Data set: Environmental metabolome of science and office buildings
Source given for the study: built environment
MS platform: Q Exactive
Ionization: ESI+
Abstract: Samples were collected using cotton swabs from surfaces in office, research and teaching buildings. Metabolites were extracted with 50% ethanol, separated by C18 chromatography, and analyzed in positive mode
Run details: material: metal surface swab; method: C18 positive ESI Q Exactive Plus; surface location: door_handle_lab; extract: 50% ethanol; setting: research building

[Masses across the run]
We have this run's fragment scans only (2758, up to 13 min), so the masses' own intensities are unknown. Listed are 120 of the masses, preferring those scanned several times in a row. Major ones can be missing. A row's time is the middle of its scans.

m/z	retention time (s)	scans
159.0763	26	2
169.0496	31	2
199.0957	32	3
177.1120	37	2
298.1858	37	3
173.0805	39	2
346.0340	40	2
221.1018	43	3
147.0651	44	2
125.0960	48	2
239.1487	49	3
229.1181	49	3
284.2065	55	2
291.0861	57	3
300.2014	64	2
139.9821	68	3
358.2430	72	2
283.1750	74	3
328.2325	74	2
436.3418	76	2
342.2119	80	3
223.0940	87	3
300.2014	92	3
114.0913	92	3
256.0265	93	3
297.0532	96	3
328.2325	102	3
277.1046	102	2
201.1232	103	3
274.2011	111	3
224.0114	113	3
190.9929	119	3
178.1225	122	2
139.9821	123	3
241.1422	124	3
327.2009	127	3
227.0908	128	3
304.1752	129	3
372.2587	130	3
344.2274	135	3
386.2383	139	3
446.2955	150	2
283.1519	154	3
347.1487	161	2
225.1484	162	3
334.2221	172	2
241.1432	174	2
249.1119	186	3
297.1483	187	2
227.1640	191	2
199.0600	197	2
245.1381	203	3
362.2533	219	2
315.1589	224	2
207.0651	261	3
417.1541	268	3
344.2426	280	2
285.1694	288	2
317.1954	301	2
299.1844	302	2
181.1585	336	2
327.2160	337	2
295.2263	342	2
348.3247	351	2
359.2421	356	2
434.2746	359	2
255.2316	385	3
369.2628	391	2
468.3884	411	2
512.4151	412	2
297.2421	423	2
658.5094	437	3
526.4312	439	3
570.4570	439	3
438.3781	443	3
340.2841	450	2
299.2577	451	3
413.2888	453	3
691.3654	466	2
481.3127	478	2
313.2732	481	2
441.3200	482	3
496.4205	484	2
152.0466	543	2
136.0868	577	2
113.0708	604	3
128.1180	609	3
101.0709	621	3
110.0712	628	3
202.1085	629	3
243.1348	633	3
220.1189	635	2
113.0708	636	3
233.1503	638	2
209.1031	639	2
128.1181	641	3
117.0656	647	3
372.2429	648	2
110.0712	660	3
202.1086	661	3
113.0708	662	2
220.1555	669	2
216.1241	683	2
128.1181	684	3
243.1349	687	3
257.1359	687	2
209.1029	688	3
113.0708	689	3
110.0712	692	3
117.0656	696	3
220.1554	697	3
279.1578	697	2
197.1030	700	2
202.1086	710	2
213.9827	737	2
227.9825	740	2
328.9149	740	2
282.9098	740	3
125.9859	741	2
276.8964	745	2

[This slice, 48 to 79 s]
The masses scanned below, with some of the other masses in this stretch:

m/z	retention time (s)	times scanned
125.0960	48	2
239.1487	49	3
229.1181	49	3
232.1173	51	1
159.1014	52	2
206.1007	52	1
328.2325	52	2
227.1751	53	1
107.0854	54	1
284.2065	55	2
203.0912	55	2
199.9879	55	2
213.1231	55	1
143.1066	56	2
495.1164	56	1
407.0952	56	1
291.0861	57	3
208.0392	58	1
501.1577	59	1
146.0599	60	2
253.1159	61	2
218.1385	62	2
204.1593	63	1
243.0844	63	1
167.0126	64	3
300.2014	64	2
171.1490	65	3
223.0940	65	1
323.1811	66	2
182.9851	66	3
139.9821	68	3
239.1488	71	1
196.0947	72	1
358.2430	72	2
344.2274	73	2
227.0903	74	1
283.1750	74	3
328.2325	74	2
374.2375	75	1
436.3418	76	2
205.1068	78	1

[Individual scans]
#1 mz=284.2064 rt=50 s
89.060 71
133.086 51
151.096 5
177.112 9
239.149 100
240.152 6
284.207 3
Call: Tentatively 3,6,9,12,15-Pentaoxaheptadecan-1-ol, CCOCCOCCOCCOCCOCCO (C12H26O6, [M+NH4]+). Class: Organooxygen compounds.
Ranked candidates for C12H26O6 [M+NH4]+: 3,6,9,12,15-Pentaoxaheptadecan-1-ol, CCOCCOCCOCCOCCOCCO (55%); none of these (45%)
Assigned peaks: 89.060 C4H9O2+; 133.086 C6H13O3+; 151.096 C6H15O4+ loss of C6H15NO2; 239.149 C10H23O6+ loss of C2H7N; 284.207 precursor

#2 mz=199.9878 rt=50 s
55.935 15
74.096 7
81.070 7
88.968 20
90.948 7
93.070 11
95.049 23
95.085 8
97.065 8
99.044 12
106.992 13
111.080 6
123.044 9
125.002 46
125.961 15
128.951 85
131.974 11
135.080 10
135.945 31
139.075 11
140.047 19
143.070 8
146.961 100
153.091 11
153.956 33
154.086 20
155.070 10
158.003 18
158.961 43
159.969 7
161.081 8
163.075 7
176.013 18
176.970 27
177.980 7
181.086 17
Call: Reads as iron adduct ion (FeC5H8N2O3+).

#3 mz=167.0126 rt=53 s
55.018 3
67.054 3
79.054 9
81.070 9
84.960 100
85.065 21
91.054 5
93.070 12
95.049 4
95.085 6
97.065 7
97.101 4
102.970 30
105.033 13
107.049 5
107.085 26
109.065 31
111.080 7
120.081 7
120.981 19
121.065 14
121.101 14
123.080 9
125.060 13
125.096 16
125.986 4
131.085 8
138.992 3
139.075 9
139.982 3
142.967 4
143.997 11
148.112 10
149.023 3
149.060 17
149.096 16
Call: Likely inorganic or metal-containing ion. A better scan would help confirm this.

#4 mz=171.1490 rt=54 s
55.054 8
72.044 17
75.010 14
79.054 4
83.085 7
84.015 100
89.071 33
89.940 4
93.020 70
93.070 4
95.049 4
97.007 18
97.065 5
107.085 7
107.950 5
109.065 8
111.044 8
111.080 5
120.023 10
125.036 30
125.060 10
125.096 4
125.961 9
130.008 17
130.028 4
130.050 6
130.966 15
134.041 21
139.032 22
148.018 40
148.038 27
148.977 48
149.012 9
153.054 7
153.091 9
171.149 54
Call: Best ion formula, uncertain: C9H19N2O+. A better scan would help confirm this. Much of the strong signal is not assigned to this ion.

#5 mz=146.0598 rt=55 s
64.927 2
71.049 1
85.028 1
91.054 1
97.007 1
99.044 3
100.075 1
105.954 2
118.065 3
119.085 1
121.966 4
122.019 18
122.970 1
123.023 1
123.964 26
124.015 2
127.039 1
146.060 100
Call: Best ion formula, uncertain: C9H8NO+. A better scan would help confirm this.

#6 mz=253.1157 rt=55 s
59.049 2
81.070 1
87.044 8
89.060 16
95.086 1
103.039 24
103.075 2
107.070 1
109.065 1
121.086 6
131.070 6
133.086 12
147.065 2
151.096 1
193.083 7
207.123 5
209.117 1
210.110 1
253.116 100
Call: Best ion formula, uncertain: C10H18N2NaO4+. The call may need more than this one scan.
Ranked candidates for C10H18N2O4 [M+Na]+: N,N'-Diacetyl-lysine, CC(=O)NCCCCC(NC(C)=O)C(=O)O (47%); none of these (53%)
Assigned peaks: 59.049 C3H7O+ loss of C7H11N2NaO3; 87.044 C4H7O2+ loss of C6H11N2NaO2; 89.060 C4H9O2+ loss of C6H9N2NaO2; 95.086 C7H11+ loss of C3H7N2NaO4; 103.039 C4H7O3+ loss of C6H11N2NaO; 103.075 C5H11O2+ loss of C5H7N2NaO2; 107.070 C4H11O3+ loss of C6H7N2NaO; 121.086 C5H13O3+ loss of C5H5N2NaO; 131.070 C6H11O3+ loss of C4H7N2NaO; 133.086 C6H13O3+ loss of C4H5N2NaO; 147.065 C6H11O4+ loss of C4H7N2Na; 193.083 C9H14NaO3+ loss of CH4N2O; 210.110 C9H17NNaO3+ loss of HNCO; 253.116 precursor

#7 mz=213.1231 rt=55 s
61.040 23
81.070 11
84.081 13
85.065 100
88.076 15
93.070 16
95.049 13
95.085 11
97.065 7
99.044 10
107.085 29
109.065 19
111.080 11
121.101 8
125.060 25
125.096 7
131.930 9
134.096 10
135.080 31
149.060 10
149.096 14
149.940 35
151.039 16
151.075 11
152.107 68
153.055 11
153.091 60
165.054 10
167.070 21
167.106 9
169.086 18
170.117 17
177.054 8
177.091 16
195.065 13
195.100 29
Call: Ion C10H17N2O3+, likely [M+H]+ of C10H16N2O3; structure open.
Assigned peaks: 81.070 C6H9+ loss of C4H8N2O3; 84.081 C5H10N+ loss of C5H7NO3; 85.065 C5H9O+ loss of C5H8N2O2; 88.076 C4H10NO+ loss of C6H7NO2; 93.070 C7H9+ loss of C3H8N2O3; 95.049 C6H7O+ loss of C4H10N2O2; 95.085 C7H11+ loss of C3H6N2O3; 97.065 C6H9O+ loss of C4H8N2O2; 99.044 C5H7O2+ loss of C5H10N2O; 107.085 C8H11+ loss of C2H6N2O3; 109.065 C7H9O+ loss of C3H8N2O2; 111.080 C7H11O+ loss of C3H6N2O2; 121.101 C9H13+ loss of CH4N2O3; 125.060 C7H9O2+ loss of C3H8N2O; 125.096 C8H13O+ loss of C2H4N2O2; 134.096 C9H12N+ loss of CH5NO3; 135.080 C9H11O+ loss of CH6N2O2; 149.060 C9H9O2+; 151.075 C9H11O2+ loss of CH6N2O; 152.107 C9H14NO+ loss of CH3NO2; 153.055 C8H9O3+ loss of C2H8N2; 153.091 C9H13O2+ loss of CH4N2O; 167.070 C9H11O3+ loss of CH6N2; 169.086 C9H13O3+ loss of CH4N2; 170.117 C9H16NO2+ loss of HNCO

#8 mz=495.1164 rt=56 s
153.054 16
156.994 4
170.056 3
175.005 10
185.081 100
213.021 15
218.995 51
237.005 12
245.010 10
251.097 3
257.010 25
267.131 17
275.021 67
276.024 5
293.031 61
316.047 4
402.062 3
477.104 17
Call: Reads as iron adduct ion (FeC18H31O12+).

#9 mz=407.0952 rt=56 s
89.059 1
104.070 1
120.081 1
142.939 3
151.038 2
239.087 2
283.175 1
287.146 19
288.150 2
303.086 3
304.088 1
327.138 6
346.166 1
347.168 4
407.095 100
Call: Losses from the precursor: SO3 to 327.138. Fragments with one fitting formula: 151.038 C8H7O3+, 120.081 C8H10N+.

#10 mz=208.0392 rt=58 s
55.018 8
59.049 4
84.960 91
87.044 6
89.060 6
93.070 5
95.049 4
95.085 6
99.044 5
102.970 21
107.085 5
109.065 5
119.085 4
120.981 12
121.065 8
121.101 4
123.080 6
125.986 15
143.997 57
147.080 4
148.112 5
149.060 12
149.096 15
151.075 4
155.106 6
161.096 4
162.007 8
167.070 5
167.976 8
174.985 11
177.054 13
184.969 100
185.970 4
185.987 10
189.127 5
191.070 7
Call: Fragments with one fitting formula: 89.060 C4H9O2+, 87.044 C4H7O2+, 55.018 C3H3O+.

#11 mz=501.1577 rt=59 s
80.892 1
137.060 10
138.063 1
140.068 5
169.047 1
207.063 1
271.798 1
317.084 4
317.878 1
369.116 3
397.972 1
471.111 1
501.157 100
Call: Tentatively Kelampayoside A, COc1cc(OC2OC(COC3OCC(O)(CO)C3O)C(O)C(O)C2O)cc(OC)c1OC or a related isomer (C20H30O13, [M+Na]+).
Ranked candidates for C20H30O13 [M+Na]+: Kelampayoside A, COc1cc(OC2OC(COC3OCC(O)(CO)C3O)C(O)C(O)C2O)cc(OC)c1OC (14%); COc1cc(OC2OC(COC3OCC(O)C(O)C3O)C(O)C(O)C2O)cc(OC)c1OC (4%); none of these (82%)
Assigned peaks: 137.060 C8H9O2+; 169.047 C6H10NaO4+; 207.063 C9H12NaO4+; 317.084 C11H18NaO9+ loss of C9H12O4; 369.116 C17H21O9+; 471.111 C18H24NaO13+ loss of C2H6; 501.157 precursor

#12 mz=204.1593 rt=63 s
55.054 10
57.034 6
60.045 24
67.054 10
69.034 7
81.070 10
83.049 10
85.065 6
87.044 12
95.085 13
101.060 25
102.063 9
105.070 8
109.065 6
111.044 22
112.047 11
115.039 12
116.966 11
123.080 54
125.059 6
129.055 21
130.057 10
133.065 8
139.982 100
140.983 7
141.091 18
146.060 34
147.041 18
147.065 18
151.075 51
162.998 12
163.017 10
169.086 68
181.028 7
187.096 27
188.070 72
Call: Best ion formula, uncertain: C10H22NO3+. A better scan would help confirm this. Much of the strong signal is not assigned to this ion.

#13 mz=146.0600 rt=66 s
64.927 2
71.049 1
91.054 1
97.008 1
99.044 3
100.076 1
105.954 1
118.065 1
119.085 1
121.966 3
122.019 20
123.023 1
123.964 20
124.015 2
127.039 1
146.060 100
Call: Best ion formula, uncertain: C9H8NO+. The call may need more than this one scan.

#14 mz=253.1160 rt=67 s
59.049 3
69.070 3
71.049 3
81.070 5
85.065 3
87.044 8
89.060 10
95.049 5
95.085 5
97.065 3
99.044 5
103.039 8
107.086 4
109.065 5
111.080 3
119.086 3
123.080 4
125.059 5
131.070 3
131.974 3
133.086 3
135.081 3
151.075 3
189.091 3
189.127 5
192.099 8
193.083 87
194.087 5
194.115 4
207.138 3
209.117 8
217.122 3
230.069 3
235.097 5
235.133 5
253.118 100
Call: Fragments with one fitting formula: 125.059 C7H9O2+, 109.065 C7H9O+, 103.039 C4H7O3+, 99.044 C5H7O2+, 95.085 C7H11+, 95.049 C6H7O+, 89.060 C4H9O2+, 87.044 C4H7O2+, 81.070 C6H9+.

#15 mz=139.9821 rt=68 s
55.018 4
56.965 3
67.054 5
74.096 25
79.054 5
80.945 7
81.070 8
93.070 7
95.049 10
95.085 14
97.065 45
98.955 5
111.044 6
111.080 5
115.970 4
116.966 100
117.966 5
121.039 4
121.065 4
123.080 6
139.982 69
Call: Not annotated.

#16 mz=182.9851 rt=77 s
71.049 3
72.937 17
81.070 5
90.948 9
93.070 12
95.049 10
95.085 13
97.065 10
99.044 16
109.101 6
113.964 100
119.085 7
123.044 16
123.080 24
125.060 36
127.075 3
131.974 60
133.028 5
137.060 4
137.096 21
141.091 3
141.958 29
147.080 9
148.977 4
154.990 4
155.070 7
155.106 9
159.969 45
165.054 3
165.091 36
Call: Reads as iron adduct ion (FeC5H7N2O2+).

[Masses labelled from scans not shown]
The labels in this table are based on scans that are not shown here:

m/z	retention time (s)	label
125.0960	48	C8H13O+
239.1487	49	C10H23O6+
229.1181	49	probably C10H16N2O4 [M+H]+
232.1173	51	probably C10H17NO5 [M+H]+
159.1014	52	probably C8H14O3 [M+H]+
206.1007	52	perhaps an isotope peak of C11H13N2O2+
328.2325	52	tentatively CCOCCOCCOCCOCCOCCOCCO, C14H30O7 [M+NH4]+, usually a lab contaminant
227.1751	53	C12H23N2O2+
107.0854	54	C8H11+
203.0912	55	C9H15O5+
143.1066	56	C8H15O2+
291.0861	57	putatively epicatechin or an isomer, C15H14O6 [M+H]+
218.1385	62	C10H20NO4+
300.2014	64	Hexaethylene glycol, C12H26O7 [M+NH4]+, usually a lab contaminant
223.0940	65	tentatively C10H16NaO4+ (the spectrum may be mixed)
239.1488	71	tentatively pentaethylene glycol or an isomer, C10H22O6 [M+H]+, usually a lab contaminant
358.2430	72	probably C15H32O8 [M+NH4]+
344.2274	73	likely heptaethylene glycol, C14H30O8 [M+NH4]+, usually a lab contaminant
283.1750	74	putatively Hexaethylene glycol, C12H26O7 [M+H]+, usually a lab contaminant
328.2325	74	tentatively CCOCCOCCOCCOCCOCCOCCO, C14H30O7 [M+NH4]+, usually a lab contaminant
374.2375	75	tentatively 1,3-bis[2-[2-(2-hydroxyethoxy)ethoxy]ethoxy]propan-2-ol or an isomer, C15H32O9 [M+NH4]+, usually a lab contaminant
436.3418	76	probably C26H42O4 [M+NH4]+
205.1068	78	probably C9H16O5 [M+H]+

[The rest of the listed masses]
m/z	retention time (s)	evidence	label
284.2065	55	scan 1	tentatively 3,6,9,12,15-Pentaoxaheptadecan-1-ol, C12H26O6 [M+NH4]+, usually a lab contaminant
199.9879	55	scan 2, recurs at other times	probably an iron adduct ion (perhaps background, or a peak's tail)
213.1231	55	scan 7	probably C10H16N2O3 [M+H]+
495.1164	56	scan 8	probably an iron adduct ion
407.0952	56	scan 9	unknown
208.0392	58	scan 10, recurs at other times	unknown (perhaps background, or a peak's tail)
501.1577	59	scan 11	tentatively Kelampayoside A or an isomer, C20H30O13 [M+Na]+
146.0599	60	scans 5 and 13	tentatively C9H8NO+
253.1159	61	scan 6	tentatively C10H18N2NaO4+
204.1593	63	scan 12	tentatively C10H22NO3+ (the spectrum may be mixed)
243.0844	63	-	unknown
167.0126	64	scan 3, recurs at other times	probably an inorganic or metal-containing ion (perhaps background, or a peak's tail)
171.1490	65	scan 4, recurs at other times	tentatively C9H19N2O+ (the spectrum may be mixed) (perhaps background, or a peak's tail)
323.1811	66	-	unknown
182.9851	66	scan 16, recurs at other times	probably an iron adduct ion (perhaps background, or a peak's tail)
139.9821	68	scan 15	unknown
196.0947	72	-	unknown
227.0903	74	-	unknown